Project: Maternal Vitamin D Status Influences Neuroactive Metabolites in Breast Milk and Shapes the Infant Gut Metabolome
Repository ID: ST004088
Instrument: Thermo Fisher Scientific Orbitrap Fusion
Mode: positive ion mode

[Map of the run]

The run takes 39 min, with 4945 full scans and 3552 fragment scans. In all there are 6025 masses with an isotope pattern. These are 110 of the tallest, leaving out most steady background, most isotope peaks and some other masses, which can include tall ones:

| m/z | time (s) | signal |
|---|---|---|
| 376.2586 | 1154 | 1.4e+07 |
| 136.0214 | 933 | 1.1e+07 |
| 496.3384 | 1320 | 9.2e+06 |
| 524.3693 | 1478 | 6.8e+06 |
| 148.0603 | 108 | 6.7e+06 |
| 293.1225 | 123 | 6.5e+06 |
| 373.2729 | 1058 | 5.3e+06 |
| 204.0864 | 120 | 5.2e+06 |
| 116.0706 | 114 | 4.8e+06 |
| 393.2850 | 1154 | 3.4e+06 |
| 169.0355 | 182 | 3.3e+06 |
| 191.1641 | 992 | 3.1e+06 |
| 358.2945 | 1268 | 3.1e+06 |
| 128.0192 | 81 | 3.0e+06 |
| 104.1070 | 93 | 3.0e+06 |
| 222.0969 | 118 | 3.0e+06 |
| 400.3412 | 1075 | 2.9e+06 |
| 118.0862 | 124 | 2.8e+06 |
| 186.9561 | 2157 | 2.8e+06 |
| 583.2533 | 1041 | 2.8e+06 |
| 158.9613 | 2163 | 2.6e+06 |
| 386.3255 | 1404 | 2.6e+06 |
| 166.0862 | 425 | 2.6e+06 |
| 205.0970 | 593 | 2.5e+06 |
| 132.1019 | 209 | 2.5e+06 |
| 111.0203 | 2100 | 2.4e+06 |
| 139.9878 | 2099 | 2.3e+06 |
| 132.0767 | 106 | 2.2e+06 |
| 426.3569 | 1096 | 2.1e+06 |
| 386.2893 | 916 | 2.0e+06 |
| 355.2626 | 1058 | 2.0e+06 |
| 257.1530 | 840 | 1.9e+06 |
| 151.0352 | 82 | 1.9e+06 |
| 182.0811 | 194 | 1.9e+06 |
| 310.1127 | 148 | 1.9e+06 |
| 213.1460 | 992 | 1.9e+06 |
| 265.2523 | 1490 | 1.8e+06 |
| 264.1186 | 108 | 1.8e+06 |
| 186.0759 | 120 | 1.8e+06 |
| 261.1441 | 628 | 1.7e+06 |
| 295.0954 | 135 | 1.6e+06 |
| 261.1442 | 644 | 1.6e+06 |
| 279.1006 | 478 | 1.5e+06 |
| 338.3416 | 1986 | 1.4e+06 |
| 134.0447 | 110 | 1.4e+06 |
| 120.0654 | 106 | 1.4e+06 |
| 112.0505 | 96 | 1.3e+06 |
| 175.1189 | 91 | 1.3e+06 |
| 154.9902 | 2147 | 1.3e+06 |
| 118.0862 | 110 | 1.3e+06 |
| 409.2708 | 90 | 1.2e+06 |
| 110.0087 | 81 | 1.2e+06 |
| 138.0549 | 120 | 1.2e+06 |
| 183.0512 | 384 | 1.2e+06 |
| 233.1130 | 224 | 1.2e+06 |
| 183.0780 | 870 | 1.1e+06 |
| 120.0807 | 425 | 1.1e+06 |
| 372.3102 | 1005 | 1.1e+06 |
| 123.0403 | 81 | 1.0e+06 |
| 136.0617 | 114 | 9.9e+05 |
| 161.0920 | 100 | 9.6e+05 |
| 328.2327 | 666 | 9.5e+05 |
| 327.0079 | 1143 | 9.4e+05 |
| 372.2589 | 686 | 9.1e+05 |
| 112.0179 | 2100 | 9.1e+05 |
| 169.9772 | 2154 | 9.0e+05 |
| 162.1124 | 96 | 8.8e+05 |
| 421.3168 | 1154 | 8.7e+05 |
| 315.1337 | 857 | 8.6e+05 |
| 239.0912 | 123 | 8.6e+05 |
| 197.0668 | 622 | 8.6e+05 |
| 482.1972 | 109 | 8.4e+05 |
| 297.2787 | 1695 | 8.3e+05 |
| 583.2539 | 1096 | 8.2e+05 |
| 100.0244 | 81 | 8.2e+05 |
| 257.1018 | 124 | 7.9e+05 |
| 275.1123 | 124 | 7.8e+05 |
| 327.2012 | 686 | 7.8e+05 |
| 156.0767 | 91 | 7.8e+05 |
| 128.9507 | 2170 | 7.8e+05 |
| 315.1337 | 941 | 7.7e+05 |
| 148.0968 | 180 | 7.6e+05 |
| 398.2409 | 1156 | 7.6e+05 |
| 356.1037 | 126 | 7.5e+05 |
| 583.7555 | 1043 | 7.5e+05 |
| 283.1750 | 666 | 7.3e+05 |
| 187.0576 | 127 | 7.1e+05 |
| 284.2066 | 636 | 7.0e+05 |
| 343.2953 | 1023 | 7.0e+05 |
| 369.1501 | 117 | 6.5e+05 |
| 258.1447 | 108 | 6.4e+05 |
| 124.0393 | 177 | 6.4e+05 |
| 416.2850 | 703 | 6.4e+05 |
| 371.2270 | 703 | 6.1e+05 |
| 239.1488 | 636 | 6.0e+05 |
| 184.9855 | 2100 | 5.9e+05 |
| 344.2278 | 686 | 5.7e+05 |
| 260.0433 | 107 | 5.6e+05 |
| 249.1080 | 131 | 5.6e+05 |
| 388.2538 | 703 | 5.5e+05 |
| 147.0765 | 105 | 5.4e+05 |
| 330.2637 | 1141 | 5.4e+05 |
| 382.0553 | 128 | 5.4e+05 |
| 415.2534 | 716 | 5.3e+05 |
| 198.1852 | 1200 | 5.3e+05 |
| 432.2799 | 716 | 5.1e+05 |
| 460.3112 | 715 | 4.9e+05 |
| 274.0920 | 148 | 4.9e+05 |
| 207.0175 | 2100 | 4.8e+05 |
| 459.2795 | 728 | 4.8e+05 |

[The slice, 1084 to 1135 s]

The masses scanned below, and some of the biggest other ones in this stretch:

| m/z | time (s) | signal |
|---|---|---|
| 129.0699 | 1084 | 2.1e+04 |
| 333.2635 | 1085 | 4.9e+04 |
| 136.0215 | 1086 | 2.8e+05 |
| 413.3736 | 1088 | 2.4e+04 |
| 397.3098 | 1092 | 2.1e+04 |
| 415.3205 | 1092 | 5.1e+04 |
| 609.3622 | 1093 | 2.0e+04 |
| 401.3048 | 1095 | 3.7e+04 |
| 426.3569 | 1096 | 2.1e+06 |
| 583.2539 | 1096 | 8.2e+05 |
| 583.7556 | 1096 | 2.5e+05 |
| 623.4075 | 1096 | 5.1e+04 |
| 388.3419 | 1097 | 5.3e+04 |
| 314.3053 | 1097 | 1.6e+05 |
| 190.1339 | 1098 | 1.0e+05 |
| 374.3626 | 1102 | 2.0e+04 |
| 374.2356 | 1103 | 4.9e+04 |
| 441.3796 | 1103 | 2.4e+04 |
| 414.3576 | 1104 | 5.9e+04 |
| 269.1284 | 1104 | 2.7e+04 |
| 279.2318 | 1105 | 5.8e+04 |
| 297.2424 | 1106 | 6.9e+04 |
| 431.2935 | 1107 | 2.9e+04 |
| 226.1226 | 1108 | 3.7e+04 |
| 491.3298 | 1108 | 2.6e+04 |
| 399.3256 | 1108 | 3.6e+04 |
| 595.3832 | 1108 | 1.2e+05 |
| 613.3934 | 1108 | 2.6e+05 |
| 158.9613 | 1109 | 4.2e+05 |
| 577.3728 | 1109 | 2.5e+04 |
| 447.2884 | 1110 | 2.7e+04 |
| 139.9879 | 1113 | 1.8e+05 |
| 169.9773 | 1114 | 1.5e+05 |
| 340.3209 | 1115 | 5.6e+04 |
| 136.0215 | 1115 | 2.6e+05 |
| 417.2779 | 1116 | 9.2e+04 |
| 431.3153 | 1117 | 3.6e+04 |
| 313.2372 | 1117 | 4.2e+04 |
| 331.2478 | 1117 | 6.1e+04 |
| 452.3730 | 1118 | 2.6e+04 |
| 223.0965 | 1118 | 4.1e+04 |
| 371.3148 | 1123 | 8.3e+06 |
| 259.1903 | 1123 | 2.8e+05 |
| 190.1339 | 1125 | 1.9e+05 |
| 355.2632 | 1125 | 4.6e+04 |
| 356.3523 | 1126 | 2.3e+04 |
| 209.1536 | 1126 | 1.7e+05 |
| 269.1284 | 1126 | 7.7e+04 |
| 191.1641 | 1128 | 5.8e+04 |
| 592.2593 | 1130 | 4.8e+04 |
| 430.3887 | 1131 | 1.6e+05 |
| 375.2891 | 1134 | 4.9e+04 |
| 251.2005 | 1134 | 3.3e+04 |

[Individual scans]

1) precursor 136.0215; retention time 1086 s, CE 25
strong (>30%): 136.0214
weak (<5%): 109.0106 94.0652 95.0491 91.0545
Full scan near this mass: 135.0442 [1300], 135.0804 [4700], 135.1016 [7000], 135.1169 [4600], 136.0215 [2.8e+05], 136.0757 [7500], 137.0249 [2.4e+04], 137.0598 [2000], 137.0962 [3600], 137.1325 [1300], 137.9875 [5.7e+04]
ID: Ion formula C7H6NS+; adduct and structure open. Likely class: Benzothiazoles.
Annotated peaks:
m/z 136.0214 C7H6NS+ precursor
m/z 109.0106 C6H5S+ (loss of HCN)

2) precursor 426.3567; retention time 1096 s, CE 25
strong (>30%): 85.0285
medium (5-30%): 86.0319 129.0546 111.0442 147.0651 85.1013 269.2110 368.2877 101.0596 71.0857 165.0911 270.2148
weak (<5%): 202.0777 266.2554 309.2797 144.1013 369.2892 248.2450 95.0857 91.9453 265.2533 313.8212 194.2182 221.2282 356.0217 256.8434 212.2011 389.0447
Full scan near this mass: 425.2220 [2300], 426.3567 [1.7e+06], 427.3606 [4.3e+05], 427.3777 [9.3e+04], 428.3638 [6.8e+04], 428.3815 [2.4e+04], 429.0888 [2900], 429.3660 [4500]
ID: Best ion formula, uncertain: C25H48NO4+. Likely class: Fatty Acyls.
Annotated peaks:
m/z 269.2110 C16H29O3+ (loss of C9H19NO)
m/z 165.0911 C10H13O2+
m/z 147.0651 C6H11O4+
m/z 129.0546 C6H9O3+
m/z 111.0442 C6H7O2+
m/z 101.0596 C5H9O2+
m/z 85.1013 C6H13+
m/z 85.0285 C4H5O2+
m/z 71.0857 C5H11+

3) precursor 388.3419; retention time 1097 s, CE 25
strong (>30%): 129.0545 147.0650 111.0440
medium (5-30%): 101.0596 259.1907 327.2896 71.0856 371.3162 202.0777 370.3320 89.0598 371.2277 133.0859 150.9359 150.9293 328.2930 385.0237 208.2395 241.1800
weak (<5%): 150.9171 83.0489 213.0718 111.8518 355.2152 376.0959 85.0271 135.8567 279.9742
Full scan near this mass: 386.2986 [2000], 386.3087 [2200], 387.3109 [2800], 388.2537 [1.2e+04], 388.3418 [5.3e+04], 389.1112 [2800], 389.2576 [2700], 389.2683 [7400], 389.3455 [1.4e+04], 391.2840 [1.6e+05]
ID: Ion formula C22H46NO4+; adduct and structure open. Likely class: Fatty Acyls.
Annotated peaks:
m/z 371.3162 C22H43O4+ (loss of NH3)
m/z 370.3320 C22H44NO3+ (loss of H2O)
m/z 327.2896 C20H39O3+ (loss of C2H7NO)
m/z 259.1907 C14H27O4+ (loss of C8H19N)
m/z 147.0650 C6H11O4+
m/z 129.0545 C6H9O3+
m/z 111.0440 C6H7O2+
m/z 101.0596 C5H9O2+
m/z 83.0489 C5H7O+
m/z 71.0856 C5H11+

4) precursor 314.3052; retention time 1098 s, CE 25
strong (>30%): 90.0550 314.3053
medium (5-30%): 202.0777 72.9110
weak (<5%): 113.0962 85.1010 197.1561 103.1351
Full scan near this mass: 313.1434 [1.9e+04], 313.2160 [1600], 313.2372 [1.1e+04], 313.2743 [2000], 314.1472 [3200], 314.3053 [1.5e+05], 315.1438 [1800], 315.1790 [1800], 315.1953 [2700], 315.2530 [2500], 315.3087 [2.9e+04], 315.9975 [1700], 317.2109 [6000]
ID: Ion formula C19H40NO2+; adduct and structure open.
Annotated peaks:
m/z 314.3053 C19H40NO2+ precursor
m/z 113.0962 C7H13O+
m/z 90.0550 C3H8NO2+
m/z 85.1010 C6H13+

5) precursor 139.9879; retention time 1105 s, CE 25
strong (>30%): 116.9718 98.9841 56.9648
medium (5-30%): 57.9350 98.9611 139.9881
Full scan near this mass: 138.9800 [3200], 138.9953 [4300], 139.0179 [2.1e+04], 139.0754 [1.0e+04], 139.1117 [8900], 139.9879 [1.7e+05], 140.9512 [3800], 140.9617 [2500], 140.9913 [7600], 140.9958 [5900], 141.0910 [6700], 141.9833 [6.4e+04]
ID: Likely inorganic or metal-containing ion.

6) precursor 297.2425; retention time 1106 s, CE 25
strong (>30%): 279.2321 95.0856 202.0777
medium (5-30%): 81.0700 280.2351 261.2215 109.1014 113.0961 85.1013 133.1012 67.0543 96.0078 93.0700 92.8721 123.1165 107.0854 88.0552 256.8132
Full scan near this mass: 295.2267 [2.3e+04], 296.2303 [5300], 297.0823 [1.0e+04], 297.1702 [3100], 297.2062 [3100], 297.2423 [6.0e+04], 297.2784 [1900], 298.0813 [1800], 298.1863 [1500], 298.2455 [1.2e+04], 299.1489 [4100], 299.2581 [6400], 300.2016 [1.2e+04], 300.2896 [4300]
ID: Ion formula C18H33O3+; adduct and structure open.
Annotated peaks:
m/z 279.2321 C18H31O2+ (loss of H2O)
m/z 261.2215 C18H29O+ (loss of 2 H2O)
m/z 133.1012 C10H13+
m/z 123.1165 C9H15+ (loss of C9H18O3)
m/z 113.0961 C7H13O+ (loss of C11H20O2)
m/z 109.1014 C8H13+ (loss of C10H20O3)
m/z 107.0854 C8H11+ (loss of C10H22O3)
m/z 95.0856 C7H11+
m/z 93.0700 C7H9+
m/z 85.1013 C6H13+
m/z 81.0700 C6H9+
m/z 67.0543 C5H7+

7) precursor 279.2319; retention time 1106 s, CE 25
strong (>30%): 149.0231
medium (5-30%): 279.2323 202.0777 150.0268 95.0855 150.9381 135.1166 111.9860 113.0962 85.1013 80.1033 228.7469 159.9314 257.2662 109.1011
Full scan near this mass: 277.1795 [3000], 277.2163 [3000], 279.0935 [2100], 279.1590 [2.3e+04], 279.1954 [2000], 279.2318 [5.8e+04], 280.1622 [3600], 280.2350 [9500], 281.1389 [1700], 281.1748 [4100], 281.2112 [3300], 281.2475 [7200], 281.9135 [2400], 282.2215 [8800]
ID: Elutes with scan 6, which has this ion among its fragments, so it may be a piece broken off in the ion source. From this scan alone: Ion formula C18H31O2+; adduct and structure open. This ion alone may not settle the call. Some main peaks are unassigned, so the spectrum may be mixed.

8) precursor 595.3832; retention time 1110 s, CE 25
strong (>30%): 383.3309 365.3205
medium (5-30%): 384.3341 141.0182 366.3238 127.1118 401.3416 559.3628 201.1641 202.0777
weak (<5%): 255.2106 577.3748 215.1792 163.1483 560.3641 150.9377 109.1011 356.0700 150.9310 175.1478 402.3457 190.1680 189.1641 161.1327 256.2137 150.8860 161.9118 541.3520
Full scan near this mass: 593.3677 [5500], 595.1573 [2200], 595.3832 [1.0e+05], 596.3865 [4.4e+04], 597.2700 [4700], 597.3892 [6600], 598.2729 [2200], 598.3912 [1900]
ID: Best ion formula, uncertain: C33H55O9+. Likely class: Steroids and steroid derivatives.
Annotated peaks:
m/z 577.3748 C33H53O8+ (loss of H2O)
m/z 559.3628 C33H51O7+ (loss of 2 H2O)
m/z 401.3416 C27H45O2+ (loss of C6H10O7)
m/z 383.3309 C27H43O+
m/z 365.3205 C27H41+
m/z 255.2106 C19H27+
m/z 215.1792 C16H23+
m/z 201.1641 C15H21+
m/z 163.1483 C12H19+
m/z 141.0182 C6H5O4+
m/z 127.1118 C8H15O+

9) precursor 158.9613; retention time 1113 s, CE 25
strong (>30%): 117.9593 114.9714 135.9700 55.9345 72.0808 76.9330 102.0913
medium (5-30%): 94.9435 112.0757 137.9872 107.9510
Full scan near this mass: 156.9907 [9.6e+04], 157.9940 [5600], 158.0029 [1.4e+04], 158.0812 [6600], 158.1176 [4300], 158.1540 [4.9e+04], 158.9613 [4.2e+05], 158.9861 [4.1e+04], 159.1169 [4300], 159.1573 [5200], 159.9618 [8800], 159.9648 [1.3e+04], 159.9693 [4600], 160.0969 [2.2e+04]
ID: Likely salt cluster ion.

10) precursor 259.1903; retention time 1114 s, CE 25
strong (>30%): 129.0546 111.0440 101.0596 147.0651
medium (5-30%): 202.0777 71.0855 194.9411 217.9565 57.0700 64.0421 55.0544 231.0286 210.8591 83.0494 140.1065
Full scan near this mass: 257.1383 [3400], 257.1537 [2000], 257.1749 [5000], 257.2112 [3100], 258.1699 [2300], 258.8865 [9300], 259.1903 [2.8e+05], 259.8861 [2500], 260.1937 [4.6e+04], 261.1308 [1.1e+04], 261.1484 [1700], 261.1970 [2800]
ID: [M+H]+ of C14H26O4; probably Mono(2-ethylhexyl) adipate, CCCCC(CC)COC(=O)CCCCC(=O)O or a near isomer. Likely class: Fatty Acyls.
Chance of each structure for C14H26O4 [M+H]+:
Mono(2-ethylhexyl) adipate, CCCCC(CC)COC(=O)CCCCC(=O)O, p=20%
Diisobutyl adipate, CC(C)COC(=O)CCCCC(=O)OCC(C)C, p=4%
something else, p=76%
Annotated peaks:
m/z 147.0651 C6H11O4+ (loss of C8H16)
m/z 129.0546 C6H9O3+ (loss of C8H18O)
m/z 111.0440 C6H7O2+
m/z 101.0596 C5H9O2+ (loss of C9H18O2)
m/z 83.0494 C5H7O+ (loss of C9H20O3)
m/z 71.0855 C5H11+ (loss of C9H16O4)
m/z 57.0700 C4H9+
m/z 55.0544 C4H7+

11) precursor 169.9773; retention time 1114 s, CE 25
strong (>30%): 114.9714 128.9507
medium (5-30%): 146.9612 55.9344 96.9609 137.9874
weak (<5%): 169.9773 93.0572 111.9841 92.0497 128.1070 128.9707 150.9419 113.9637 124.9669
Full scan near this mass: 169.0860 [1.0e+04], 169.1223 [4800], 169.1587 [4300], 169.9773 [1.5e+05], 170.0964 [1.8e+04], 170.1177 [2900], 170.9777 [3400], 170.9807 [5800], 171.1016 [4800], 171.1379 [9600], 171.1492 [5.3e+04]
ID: Likely inorganic or metal-containing ion.

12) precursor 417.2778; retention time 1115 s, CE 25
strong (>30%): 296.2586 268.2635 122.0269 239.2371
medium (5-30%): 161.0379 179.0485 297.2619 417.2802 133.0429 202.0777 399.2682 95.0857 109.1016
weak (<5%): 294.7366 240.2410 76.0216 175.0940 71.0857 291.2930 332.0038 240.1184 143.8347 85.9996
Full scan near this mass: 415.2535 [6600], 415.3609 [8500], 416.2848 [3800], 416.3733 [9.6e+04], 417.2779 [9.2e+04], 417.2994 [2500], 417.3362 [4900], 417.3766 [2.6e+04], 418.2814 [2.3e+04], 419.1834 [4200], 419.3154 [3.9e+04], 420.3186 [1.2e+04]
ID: Likely formula C21H40N2O4S ([M+H]+, ion C21H41N2O4S+). Likely class: Carboxylic acids and derivatives.
Annotated peaks:
m/z 417.2802 C21H41N2O4S+ precursor
m/z 399.2682 C21H39N2O3S+ (loss of H2O)
m/z 296.2586 C18H34NO2+ (loss of C3H7NO2S)
m/z 268.2635 C17H34NO+ (loss of C4H7NO3S)
m/z 239.2371 C16H31O+ (loss of C5H10N2O3S)
m/z 133.0429 C4H9N2OS+
m/z 122.0269 C3H8NO2S+
m/z 109.1016 C8H13+
m/z 95.0857 C7H11+
m/z 76.0216 C2H6NS+
m/z 71.0857 C5H11+

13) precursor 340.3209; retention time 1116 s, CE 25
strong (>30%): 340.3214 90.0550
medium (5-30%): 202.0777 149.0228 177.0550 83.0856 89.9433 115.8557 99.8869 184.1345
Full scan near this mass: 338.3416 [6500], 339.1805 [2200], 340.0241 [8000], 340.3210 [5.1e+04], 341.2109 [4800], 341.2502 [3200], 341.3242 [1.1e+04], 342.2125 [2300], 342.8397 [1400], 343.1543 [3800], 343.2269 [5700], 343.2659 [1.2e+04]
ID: Best ion formula, uncertain: C21H42NO2+.

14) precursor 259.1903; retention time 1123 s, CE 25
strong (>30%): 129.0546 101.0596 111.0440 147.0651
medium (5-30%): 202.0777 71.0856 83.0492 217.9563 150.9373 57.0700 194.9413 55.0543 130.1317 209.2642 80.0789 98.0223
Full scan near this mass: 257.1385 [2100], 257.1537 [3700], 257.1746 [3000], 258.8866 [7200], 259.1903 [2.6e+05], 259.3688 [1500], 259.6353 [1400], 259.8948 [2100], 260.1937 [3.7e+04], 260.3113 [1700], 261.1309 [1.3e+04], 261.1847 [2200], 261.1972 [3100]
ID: [M+H]+ of C14H26O4; probably Mono(2-ethylhexyl) adipate, CCCCC(CC)COC(=O)CCCCC(=O)O or a near isomer. Likely class: Fatty Acyls.
Chance of each structure for C14H26O4 [M+H]+:
Mono(2-ethylhexyl) adipate, CCCCC(CC)COC(=O)CCCCC(=O)O, p=20%
Diisobutyl adipate, CC(C)COC(=O)CCCCC(=O)OCC(C)C, p=4%
something else, p=76%
Annotated peaks:
m/z 147.0651 C6H11O4+ (loss of C8H16)
m/z 129.0546 C6H9O3+ (loss of C8H18O)
m/z 111.0440 C6H7O2+
m/z 101.0596 C5H9O2+ (loss of C9H18O2)
m/z 83.0492 C5H7O+ (loss of C9H20O3)
m/z 71.0856 C5H11+ (loss of C9H16O4)
m/z 57.0700 C4H9+
m/z 55.0543 C4H7+

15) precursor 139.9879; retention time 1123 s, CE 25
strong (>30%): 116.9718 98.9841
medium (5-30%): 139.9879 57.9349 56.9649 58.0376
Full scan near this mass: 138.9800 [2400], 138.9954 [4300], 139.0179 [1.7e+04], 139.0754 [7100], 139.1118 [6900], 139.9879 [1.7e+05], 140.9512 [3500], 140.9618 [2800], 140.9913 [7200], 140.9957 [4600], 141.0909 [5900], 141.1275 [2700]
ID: Likely inorganic or metal-containing ion.

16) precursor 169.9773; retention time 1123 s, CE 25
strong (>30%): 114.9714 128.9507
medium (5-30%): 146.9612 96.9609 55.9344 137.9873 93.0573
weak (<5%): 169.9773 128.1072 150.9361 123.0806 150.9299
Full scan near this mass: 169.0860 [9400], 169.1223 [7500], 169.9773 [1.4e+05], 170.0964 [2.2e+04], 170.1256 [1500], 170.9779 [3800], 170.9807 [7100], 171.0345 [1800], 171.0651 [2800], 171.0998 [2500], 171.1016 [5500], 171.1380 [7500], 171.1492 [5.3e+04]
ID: Likely inorganic or metal-containing ion.

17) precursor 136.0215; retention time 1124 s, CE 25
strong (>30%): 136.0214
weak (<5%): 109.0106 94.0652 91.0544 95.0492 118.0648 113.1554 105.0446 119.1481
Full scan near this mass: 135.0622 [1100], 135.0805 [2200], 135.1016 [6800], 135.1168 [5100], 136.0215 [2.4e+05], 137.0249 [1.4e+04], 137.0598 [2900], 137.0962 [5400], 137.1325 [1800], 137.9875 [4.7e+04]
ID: Ion formula C7H6NS+; adduct and structure open.

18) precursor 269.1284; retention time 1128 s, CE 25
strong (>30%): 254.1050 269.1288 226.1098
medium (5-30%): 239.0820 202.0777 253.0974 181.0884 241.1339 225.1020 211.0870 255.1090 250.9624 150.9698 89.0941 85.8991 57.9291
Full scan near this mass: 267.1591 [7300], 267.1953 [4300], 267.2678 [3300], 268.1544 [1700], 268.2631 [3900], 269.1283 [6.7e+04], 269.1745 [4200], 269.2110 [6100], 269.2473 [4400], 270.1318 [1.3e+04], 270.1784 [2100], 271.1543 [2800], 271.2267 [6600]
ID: Likely formula C16H16N2O2 ([M+H]+, ion C16H17N2O2+).
Chance of each structure for C16H16N2O2 [M+H]+:
C=C1C=C(C)c2cc3c(C)cc(O)nc3c(O)c2N1C, p=8%
CC1=CC(C)N2C(=O)C3=C4C(C)=CC(C)N4C(=O)C3=C12, p=8%
CC1=C(C)CC2=C(C1)C(=O)c1nc(C)c(C)nc1C2=O, p=8%
CC1(C)C(=O)Nc2cc3c4c([nH]c3cc21)C(=O)CCC4 (in silico), p=3%
something else, p=73%
Annotated peaks:
m/z 269.1288 C16H17N2O2+ precursor
m/z 254.1050 C15H14N2O2+•
m/z 253.0974 C15H13N2O2+ (loss of CH4)
m/z 241.1339 C15H17N2O+ (loss of CO)
m/z 239.0820 C14H11N2O2+ (loss of C2H6)
m/z 226.1098 C14H14N2O+•
m/z 225.1020 C14H13N2O+ (loss of C2H4O)
m/z 211.0870 C13H11N2O+ (loss of C3H6O)
m/z 181.0884 C13H11N+•

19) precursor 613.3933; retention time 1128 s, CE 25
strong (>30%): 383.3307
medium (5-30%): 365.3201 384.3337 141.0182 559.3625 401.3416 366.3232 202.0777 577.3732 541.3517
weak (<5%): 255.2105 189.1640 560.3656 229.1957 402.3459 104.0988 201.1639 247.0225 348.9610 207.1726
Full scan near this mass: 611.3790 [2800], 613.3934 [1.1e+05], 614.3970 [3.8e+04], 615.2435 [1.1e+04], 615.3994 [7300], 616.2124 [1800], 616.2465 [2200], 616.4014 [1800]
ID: Tentatively cholestane-3,7,12,25-tetrol-3-glucuronide, CC(CCCC(C)(C)O)C1CCC2C3C(O)CC4CC(OC5OC(C(=O)O)C(O)C(O)C5O)CCC4(C)C3CC(O)C12C or a related isomer (C33H56O10, [M+H]+). Likely class: Steroids and steroid derivatives.
Chance of each structure for C33H56O10 [M+H]+:
cholestane-3,7,12,25-tetrol-3-glucuronide, CC(CCCC(C)(C)O)C1CCC2C3C(O)CC4CC(OC5OC(C(=O)O)C(O)C(O)C5O)CCC4(C)C3CC(O)C12C, p=13%
something else, p=87%
Annotated peaks:
m/z 577.3732 C33H53O8+ (loss of 2 H2O)
m/z 559.3625 C33H51O7+ (loss of 3 H2O)
m/z 541.3517 C33H49O6+
m/z 401.3416 C27H45O2+
m/z 383.3307 C27H43O+
m/z 255.2105 C19H27+
m/z 189.1640 C14H21+
m/z 141.0182 C6H5O4+

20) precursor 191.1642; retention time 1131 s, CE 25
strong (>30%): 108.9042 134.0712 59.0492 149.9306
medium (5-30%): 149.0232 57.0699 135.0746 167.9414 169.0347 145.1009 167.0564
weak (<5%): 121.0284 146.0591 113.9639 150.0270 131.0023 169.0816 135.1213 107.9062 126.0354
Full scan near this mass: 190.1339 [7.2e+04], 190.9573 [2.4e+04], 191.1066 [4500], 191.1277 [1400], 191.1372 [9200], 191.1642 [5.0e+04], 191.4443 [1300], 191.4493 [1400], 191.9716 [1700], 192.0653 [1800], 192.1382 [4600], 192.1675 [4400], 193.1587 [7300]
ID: Best ion formula, uncertain: C10H23O3+. This spectrum alone may not be enough to confirm it. Some main peaks are unassigned, so the spectrum may be mixed.

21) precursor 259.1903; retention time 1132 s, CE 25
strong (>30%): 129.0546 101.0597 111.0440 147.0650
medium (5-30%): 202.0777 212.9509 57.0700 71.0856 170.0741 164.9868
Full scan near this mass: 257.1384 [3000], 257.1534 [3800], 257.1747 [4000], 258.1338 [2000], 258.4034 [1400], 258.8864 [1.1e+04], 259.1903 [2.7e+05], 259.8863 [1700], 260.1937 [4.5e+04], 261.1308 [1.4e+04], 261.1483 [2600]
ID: [M+H]+ of C14H26O4; probably Mono(2-ethylhexyl) adipate, CCCCC(CC)COC(=O)CCCCC(=O)O or a near isomer. Likely class: Fatty Acyls.
Chance of each structure for C14H26O4 [M+H]+:
Mono(2-ethylhexyl) adipate, CCCCC(CC)COC(=O)CCCCC(=O)O, p=20%
Diisobutyl adipate, CC(C)COC(=O)CCCCC(=O)OCC(C)C, p=4%
something else, p=76%
Annotated peaks:
m/z 147.0650 C6H11O4+ (loss of C8H16)
m/z 129.0546 C6H9O3+ (loss of C8H18O)
m/z 111.0440 C6H7O2+
m/z 101.0597 C5H9O2+ (loss of C9H18O2)
m/z 71.0856 C5H11+ (loss of C9H16O4)
m/z 57.0700 C4H9+

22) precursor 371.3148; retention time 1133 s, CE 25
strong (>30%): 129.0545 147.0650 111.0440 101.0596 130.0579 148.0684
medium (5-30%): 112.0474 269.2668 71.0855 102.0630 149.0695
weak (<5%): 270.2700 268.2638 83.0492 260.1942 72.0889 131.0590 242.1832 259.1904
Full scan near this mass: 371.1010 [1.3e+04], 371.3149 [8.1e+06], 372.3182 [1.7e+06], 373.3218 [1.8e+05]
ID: [M+H]+ of C22H42O4; best candidate, uncertain: Di(2-ethylhexyl) adipate, CCCCC(CC)COC(=O)CCCCC(=O)OCC(CC)CCCC. Likely class: Fatty Acyls.
Chance of each structure for C22H42O4 [M+H]+:
Di(2-ethylhexyl) adipate, CCCCC(CC)COC(=O)CCCCC(=O)OCC(CC)CCCC, p=69%
something else, p=31%
Annotated peaks:
m/z 147.0650 C6H11O4+
m/z 129.0545 C6H9O3+
m/z 111.0440 C6H7O2+
m/z 101.0596 C5H9O2+
m/z 83.0492 C5H7O+
m/z 71.0855 C5H11+

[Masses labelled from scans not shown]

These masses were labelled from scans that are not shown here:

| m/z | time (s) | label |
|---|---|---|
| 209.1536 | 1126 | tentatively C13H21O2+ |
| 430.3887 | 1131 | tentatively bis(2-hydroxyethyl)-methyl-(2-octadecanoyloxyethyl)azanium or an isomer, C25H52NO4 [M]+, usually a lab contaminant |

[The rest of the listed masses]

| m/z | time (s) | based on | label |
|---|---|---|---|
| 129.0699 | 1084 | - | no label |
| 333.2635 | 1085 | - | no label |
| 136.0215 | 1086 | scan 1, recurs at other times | C7H6NS+ (perhaps background, or a peak's tail) |
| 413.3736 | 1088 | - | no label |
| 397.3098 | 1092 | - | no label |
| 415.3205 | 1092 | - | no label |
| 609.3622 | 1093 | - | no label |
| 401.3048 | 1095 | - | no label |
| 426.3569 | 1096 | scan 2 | tentatively C25H48NO4+ |
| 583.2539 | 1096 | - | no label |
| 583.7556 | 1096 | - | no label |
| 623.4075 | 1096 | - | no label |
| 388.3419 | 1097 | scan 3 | C22H46NO4+ |
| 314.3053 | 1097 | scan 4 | C19H40NO2+ |
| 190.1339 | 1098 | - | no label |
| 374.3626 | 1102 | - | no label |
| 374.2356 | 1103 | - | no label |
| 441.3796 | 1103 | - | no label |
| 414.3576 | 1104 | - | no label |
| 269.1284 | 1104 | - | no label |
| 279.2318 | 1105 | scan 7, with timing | C18H31O2+, probably an in-source fragment of the molecule that gives 297.2424 (C18H33O3+) |
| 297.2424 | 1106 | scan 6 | C18H33O3+ |
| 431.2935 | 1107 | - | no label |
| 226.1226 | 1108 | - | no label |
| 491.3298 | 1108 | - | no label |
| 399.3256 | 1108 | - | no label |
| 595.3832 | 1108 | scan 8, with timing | probably [M+H-H2O]+ of the molecule that gives 613.3934 (tentatively cholestane-3,7,12,25-tetrol-3-glucuronide or an isomer) |
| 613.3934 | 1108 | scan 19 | tentatively cholestane-3,7,12,25-tetrol-3-glucuronide or an isomer, C33H56O10 [M+H]+ |
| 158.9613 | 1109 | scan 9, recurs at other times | probably a salt cluster ion (perhaps background, or a peak's tail) |
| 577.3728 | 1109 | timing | probably [M+H-2H2O]+ of the molecule that gives 613.3934 (tentatively cholestane-3,7,12,25-tetrol-3-glucuronide or an isomer) |
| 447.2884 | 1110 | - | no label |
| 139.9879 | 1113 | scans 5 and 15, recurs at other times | probably an inorganic or metal-containing ion (perhaps background, or a peak's tail) |
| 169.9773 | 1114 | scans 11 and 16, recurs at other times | probably an inorganic or metal-containing ion (perhaps background, or a peak's tail) |
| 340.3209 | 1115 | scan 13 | tentatively C21H42NO2+ |
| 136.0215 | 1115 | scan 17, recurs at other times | probably C7H6NS+ (perhaps background, or a peak's tail) |
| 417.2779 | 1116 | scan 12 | probably C21H40N2O4S [M+H]+ |
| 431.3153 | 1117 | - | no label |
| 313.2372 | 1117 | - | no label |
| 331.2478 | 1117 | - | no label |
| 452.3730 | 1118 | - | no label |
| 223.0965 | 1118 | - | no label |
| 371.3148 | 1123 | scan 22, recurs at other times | tentatively Di(2-ethylhexyl) adipate, C22H42O4 [M+H]+, usually a lab contaminant (perhaps background, or a peak's tail) |
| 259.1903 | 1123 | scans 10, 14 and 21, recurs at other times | likely Mono(2-ethylhexyl) adipate or an isomer, C14H26O4 [M+H]+, usually a lab contaminant (perhaps background, or a peak's tail) |
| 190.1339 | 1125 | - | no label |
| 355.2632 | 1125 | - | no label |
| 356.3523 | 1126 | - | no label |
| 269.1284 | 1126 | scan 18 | probably C16H16N2O2 [M+H]+ |
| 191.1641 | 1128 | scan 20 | tentatively C10H23O3+ (the spectrum may be mixed) |
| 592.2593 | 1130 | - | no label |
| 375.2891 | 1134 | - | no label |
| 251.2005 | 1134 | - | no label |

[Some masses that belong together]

- At 1108 s, 3 masses probably come from one molecule, tentatively cholestane-3,7,12,25-tetrol-3-glucuronide or an isomer (C33H56O10): 613.3934 [M+H]+, 595.3832 [M+H-H2O]+ and 577.3728 [M+H-2H2O]+.